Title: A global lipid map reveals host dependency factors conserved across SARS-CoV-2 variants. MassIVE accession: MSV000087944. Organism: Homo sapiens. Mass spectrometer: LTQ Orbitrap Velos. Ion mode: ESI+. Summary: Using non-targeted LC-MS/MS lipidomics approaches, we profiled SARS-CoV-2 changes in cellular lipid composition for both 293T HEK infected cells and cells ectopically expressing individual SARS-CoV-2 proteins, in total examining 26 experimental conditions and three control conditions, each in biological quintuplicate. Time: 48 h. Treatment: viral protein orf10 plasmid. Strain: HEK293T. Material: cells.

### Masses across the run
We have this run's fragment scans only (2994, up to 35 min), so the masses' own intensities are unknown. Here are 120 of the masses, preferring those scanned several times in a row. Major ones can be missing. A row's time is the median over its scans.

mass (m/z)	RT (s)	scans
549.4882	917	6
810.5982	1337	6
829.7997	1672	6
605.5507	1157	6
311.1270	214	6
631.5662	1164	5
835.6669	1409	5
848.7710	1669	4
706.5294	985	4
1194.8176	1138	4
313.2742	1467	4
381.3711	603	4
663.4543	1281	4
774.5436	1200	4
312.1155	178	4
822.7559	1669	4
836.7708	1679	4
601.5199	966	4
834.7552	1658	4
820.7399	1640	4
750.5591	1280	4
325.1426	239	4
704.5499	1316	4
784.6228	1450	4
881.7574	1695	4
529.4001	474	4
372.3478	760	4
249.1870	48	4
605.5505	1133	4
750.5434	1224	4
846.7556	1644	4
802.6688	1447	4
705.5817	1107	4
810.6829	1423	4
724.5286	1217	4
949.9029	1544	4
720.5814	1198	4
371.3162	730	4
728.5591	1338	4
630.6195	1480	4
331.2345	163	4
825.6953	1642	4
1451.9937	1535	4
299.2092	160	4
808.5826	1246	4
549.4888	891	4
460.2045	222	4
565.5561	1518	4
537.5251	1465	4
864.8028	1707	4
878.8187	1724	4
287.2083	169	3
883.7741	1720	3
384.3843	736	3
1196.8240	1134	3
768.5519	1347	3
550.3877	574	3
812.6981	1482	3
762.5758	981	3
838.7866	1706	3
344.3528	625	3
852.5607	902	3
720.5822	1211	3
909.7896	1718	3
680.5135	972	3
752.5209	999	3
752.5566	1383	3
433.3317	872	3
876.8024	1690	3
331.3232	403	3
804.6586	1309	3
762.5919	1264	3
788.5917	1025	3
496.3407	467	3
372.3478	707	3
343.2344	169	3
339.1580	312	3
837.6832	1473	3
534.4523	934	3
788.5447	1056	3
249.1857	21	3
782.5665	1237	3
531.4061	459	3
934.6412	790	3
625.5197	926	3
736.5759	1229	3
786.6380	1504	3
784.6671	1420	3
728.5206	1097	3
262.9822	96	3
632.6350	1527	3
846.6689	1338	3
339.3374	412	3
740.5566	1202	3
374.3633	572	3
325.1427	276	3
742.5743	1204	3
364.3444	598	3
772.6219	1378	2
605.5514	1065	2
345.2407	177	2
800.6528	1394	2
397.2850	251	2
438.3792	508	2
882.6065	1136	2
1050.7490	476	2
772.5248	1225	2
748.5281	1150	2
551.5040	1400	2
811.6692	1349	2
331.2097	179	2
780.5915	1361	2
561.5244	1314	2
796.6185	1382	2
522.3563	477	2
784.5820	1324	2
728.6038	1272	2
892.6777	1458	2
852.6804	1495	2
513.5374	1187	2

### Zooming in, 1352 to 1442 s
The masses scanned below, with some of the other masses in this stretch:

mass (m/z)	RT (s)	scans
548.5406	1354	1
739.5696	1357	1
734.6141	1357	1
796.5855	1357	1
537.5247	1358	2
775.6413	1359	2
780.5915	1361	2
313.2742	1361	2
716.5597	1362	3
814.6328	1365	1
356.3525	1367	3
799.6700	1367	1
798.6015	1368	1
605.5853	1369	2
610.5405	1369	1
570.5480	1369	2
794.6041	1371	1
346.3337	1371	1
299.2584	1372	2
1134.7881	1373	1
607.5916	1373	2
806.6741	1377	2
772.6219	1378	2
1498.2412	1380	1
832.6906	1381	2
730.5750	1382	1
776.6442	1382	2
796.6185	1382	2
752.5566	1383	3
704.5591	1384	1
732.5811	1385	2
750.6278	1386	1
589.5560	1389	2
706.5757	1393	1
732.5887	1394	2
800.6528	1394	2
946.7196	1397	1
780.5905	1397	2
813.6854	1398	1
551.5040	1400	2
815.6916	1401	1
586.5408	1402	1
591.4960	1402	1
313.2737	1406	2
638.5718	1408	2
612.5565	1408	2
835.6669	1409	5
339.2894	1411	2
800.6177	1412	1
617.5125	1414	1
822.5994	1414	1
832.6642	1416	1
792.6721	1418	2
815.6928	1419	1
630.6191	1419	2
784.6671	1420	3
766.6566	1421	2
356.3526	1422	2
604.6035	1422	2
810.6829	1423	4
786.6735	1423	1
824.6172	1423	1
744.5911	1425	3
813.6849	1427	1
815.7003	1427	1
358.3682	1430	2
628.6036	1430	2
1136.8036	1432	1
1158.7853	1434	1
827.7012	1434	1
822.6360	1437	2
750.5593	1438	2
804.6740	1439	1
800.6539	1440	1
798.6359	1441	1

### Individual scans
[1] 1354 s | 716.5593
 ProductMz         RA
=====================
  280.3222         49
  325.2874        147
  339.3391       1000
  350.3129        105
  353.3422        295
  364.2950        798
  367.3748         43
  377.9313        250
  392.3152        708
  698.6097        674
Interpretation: Ion formula probably C40H79NO7P+. A better scan would help confirm this.

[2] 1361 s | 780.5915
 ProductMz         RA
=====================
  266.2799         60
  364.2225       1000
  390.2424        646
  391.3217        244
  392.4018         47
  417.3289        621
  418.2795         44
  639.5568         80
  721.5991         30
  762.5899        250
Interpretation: Ion formula probably C45H83NO7P+. Confidence 0.78.
Fragment ions:
- 391.3217 C25H43O3+
- 390.2424 C26H32NO2+

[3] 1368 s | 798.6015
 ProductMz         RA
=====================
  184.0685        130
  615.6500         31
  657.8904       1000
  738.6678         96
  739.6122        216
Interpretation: Ion formula probably C45H85NO8P+. Some main peaks are unassigned, so the spectrum may be mixed.

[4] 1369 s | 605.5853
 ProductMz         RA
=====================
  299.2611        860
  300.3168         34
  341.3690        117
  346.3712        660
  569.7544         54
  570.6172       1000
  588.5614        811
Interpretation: Likely inorganic or metal-containing ion. Confidence 0.80.

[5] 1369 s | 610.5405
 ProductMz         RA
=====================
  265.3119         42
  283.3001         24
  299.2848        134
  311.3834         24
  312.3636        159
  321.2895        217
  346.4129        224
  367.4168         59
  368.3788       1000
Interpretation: Ion formula probably C37H72NO5+. A better scan would help confirm this.

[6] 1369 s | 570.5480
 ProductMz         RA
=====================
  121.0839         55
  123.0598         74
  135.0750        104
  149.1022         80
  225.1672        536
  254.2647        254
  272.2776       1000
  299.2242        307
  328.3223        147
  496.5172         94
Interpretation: Ion formula probably C35H72NO4+. A better scan would help confirm this. Some main peaks are unassigned, so the spectrum may be mixed.

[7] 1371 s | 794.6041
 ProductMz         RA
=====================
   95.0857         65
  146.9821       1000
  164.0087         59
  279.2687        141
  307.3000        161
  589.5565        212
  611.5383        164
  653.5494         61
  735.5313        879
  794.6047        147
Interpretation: A weak lead: PC O-36:2, C44H86NO7P, [M+Na]+. Confidence 0.64.
Fragment ions:
- 794.6047 C44H86NNaO7P+ (precursor)
- 735.5313 C41H77NaO7P+ (C3H9N lost)
- 611.5383 C39H72NaO3+
- 589.5565 C39H73O3+
- 307.3000 C21H39O+
- 279.2687 C19H35O+
- 164.0087 C2H8NNaO4P+
- 146.9821 C2H5NaO4P+
- 95.0857 C7H11+

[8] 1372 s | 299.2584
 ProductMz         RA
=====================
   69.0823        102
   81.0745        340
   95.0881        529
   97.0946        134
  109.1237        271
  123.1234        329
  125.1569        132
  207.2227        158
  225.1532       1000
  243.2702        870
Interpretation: Ion formula probably C18H35O3+. A better scan would help confirm this. Some main peaks are unassigned, so the spectrum may be mixed.

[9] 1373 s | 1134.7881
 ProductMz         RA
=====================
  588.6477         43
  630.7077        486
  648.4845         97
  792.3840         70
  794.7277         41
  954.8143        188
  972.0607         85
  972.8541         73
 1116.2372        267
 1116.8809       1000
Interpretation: Ion formula probably C60H112NO18+. A better scan would help confirm this.

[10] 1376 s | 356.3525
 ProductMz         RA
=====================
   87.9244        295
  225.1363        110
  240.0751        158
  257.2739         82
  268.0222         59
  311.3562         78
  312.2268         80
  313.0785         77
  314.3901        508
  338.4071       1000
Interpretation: Composition C22H46NO2+; not identified further. Some main peaks are unassigned, so the spectrum may be mixed.

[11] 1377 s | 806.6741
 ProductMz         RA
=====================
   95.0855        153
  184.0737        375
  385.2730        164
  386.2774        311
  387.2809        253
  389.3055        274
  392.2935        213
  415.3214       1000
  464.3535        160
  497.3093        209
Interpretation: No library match. No confident formula. Low-mass fragments fit 95.0855 C7H11+.

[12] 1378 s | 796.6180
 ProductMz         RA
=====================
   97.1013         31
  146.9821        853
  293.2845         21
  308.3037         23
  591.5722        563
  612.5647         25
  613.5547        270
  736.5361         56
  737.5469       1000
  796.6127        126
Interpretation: Ion formula probably C44H88NNaO7P+. Confidence 0.80.
Fragment ions:
- 796.6127 C44H88NNaO7P+ (precursor)
- 737.5469 C41H79NaO7P+ (C3H9N lost)
- 591.5722 C39H75O3+
- 146.9821 C2H5NaO4P+

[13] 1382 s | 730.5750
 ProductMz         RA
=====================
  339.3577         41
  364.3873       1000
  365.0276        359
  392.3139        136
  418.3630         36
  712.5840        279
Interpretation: Ion formula probably C41H81NO7P+. A better scan would help confirm this. Some main peaks are unassigned, so the spectrum may be mixed.

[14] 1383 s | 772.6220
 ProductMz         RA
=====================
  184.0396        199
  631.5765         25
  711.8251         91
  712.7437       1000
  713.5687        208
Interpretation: Ion formula probably C44H87NO7P+. Some main peaks are unassigned, so the spectrum may be mixed.

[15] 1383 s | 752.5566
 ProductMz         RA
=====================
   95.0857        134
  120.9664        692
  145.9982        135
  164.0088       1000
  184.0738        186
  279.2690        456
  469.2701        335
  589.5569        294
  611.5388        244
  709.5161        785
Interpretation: Ion formula probably C41H80NNaO7P+. Confidence 0.88. Class: Glycerophospholipids. A better scan would help confirm this.
Fragment ions:
- 709.5161 C39H75NaO7P+ (C2H5N lost)
- 611.5388 C39H72NaO3+
- 589.5569 C39H73O3+
- 469.2701 C23H43NaO6P+
- 279.2690 C19H35O+
- 164.0088 C2H8NNaO4P+
- 145.9982 C2H6NNaO3P+
- 95.0857 C7H11+

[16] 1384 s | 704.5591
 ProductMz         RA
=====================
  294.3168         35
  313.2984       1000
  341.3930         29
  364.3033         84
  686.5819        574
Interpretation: Ion formula probably C39H79NO7P+. A better scan would help confirm this. Confidence 0.70.

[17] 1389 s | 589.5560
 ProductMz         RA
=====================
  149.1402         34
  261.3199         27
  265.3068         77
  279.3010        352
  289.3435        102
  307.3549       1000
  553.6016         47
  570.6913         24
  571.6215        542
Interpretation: Ion formula probably C39H73O3+. A better scan would help confirm this. Some main peaks are unassigned, so the spectrum may be mixed.

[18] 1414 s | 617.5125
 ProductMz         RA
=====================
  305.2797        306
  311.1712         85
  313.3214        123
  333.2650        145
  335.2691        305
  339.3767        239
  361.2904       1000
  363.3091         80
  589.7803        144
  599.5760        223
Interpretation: Ion formula probably C37H70NaO5+. This ion alone may not settle the call.

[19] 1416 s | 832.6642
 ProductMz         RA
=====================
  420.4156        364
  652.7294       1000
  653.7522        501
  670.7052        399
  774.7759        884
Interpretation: Ion formula probably C48H91NNaO8+. This ion alone may not settle the call.

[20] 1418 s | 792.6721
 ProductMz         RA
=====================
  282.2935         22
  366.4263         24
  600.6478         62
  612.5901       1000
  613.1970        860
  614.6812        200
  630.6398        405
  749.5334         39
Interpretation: Composition C48H90NO7+; not identified further. A better scan would help confirm this.

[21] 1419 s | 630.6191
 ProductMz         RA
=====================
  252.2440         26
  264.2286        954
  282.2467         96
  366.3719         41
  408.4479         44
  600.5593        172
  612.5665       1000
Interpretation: Composition C42H80NO2+; not identified further. A better scan would help confirm this. Some main peaks are unassigned, so the spectrum may be mixed.

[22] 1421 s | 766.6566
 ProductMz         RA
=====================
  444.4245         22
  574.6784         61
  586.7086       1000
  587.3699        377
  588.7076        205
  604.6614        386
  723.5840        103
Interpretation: Composition C46H88NO7+; not identified further. A better scan would help confirm this. Some main peaks are unassigned, so the spectrum may be mixed.

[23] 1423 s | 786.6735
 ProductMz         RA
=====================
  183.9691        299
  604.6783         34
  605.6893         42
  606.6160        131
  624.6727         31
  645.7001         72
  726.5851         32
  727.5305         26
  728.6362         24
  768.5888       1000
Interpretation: Ion formula probably C46H90NO8+. What was isolated is the M+2 isotope of that ion.

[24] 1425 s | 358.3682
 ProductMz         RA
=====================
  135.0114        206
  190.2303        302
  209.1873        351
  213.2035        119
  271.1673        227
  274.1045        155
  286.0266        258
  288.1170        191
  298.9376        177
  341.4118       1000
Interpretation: Ion formula probably C22H48NO2+.

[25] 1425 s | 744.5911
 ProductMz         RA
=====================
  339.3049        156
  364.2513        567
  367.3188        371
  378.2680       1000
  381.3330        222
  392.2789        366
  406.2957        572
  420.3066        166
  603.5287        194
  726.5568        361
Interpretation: Ion formula probably C42H83NO7P+. Confidence 0.59. Class: Glycerophospholipids.
Fragment ions:
- 726.5568 C42H79O7P+•
- 406.2957 C24H40NO4+
- 392.2789 C23H38NO4+
- 339.3049 C25H39+

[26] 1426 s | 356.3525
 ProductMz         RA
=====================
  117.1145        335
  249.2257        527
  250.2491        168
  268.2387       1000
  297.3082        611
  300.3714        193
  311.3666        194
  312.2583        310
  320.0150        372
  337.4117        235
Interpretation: Composition C22H46NO2+; not identified further. Some main peaks are unassigned, so the spectrum may be mixed.

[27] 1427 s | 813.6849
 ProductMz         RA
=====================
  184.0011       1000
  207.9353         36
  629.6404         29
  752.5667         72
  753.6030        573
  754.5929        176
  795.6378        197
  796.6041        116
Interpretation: Likely the lipid SM 42:2;O2 (C47H93N2O6P, [M+H]+). A better scan would help confirm this. Confidence 0.79.
Fragment ions:
- 753.6030 C44H84NO6P+•
- 184.0011 C3H7NO6P+

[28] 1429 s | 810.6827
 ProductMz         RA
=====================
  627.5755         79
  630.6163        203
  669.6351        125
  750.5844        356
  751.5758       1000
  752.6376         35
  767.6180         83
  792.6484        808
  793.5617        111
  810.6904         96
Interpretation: Ion formula probably C48H92NO8+. A better scan would help confirm this. Some main peaks are unassigned, so the spectrum may be mixed.

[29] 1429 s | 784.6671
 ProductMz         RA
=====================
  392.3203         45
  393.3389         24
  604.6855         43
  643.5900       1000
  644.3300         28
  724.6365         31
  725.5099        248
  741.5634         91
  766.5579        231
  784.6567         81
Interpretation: Ion formula probably C46H90NO8+. A better scan would help confirm this. Confidence 0.75.
Fragment ions:
- 643.5900 C39H79O6+

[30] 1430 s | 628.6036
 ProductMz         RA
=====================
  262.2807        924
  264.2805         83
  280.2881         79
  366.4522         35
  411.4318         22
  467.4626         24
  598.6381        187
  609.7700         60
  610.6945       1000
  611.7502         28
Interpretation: Composition C42H78NO2+; not identified further. A better scan would help confirm this. Some main peaks are unassigned, so the spectrum may be mixed.

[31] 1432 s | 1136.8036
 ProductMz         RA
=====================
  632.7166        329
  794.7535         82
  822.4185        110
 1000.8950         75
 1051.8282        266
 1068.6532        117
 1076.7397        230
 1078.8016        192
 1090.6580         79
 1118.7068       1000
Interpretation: Ion formula probably C60H114NO18+. A better scan would help confirm this.

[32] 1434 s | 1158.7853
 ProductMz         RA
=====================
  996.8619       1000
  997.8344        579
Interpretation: Ion formula probably C60H113NNaO18+. This ion alone may not settle the call.

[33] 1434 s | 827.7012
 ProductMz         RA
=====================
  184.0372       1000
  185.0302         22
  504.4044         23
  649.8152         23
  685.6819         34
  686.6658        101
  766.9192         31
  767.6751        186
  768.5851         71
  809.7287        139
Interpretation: A weak lead: SM 43:2;O2, C48H95N2O6P, [M+H]+. Confidence 0.53.
Fragment ions:
- 184.0372 C4H11NO5P+

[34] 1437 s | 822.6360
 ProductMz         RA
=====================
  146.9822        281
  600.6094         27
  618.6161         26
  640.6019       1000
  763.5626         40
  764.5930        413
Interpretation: Ion formula probably C46H90NNaO7P+. Confidence 0.82. Class: Glycerophospholipids. A better scan would help confirm this.
Fragment ions:
- 764.5930 C43H84NNaO6P+ (C3H6O lost)
- 763.5626 C43H81NaO7P+ (C3H9N lost)
- 146.9822 C2H5NaO4P+

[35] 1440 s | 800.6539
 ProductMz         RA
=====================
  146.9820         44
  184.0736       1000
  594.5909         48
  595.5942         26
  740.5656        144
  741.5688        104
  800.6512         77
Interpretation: [M+H]+ of PC O-38:2, C46H90NO7P. Confidence 0.97.
Fragment ions:
- 800.6512 C46H91NO7P+ (precursor)
- 184.0736 C5H15NO4P+

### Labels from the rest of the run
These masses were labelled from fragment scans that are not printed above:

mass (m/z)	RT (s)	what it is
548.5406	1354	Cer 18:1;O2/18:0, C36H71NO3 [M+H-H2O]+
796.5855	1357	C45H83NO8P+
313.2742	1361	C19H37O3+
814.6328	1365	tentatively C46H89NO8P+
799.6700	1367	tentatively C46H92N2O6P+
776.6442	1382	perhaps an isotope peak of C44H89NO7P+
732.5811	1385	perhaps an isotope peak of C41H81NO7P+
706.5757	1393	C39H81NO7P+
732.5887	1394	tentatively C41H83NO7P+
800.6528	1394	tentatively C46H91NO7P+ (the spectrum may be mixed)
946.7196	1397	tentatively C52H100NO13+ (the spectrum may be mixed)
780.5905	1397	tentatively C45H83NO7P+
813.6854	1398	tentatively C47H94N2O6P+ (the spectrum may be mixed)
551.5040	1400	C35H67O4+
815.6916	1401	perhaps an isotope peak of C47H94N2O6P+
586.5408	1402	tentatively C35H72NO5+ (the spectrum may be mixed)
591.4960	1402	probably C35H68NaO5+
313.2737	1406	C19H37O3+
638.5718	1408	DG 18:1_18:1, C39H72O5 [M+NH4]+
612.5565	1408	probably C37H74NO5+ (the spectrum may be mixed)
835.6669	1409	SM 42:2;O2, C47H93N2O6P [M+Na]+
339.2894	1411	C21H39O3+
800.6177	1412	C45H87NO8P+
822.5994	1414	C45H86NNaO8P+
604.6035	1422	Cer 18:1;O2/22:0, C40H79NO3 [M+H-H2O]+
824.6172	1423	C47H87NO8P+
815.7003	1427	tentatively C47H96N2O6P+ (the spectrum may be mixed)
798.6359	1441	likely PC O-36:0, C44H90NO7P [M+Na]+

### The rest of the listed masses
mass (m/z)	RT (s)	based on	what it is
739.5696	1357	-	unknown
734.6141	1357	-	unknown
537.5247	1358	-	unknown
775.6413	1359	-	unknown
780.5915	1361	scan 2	tentatively C45H83NO7P+
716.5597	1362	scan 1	tentatively C40H79NO7P+
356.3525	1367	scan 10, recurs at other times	probably C22H46NO2+ (the spectrum may be mixed) (perhaps background, or a peak's tail)
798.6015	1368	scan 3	tentatively C45H85NO8P+ (the spectrum may be mixed)
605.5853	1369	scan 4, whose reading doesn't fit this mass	unknown
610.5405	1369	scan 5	tentatively C37H72NO5+
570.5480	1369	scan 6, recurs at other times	tentatively C35H72NO4+ (the spectrum may be mixed) (perhaps background, or a peak's tail)
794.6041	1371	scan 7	tentatively PC O-36:2, C44H86NO7P [M+Na]+
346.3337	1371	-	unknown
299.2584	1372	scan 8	tentatively C18H35O3+ (the spectrum may be mixed)
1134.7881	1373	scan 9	tentatively C60H112NO18+
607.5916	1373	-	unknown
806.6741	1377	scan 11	unknown
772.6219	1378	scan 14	tentatively C44H87NO7P+ (the spectrum may be mixed)
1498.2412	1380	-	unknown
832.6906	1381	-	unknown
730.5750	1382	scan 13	tentatively C41H81NO7P+ (the spectrum may be mixed)
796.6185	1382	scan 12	tentatively C44H88NNaO7P+
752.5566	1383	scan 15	tentatively C41H80NNaO7P+
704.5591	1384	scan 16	tentatively C39H79NO7P+
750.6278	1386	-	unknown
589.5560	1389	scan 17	tentatively C39H73O3+ (the spectrum may be mixed)
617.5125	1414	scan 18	tentatively C37H70NaO5+
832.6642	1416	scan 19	tentatively C48H91NNaO8+
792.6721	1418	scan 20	probably C48H90NO7+
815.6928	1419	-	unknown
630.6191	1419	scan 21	probably C42H80NO2+ (the spectrum may be mixed)
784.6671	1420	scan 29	tentatively C46H90NO8+
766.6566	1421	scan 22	probably C46H88NO7+ (the spectrum may be mixed)
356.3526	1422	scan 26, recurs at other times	probably C22H46NO2+ (the spectrum may be mixed) (perhaps background, or a peak's tail)
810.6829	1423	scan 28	tentatively C48H92NO8+ (the spectrum may be mixed)
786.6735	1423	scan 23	perhaps an isotope peak of C46H90NO8+
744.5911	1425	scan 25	tentatively C42H83NO7P+
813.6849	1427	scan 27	likely SM 42:2;O2, C47H93N2O6P [M+H]+
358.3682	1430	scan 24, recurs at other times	tentatively C22H48NO2+ (perhaps background, or a peak's tail)
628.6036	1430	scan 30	probably C42H78NO2+ (the spectrum may be mixed)
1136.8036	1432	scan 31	tentatively C60H114NO18+
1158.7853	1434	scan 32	tentatively C60H113NNaO18+
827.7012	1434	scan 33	tentatively SM 43:2;O2, C48H95N2O6P [M+H]+
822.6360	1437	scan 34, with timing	probably [M+Na]+ of the molecule that gives 800.6539 (PC O-38:2)
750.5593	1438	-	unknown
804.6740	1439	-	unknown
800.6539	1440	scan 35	PC O-38:2, C46H90NO7P [M+H]+

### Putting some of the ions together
- At 1440 s, 2 masses probably come from one molecule, PC O-38:2 (C46H90NO7P): 800.6539 [M+H]+ and 822.6360 [M+Na]+.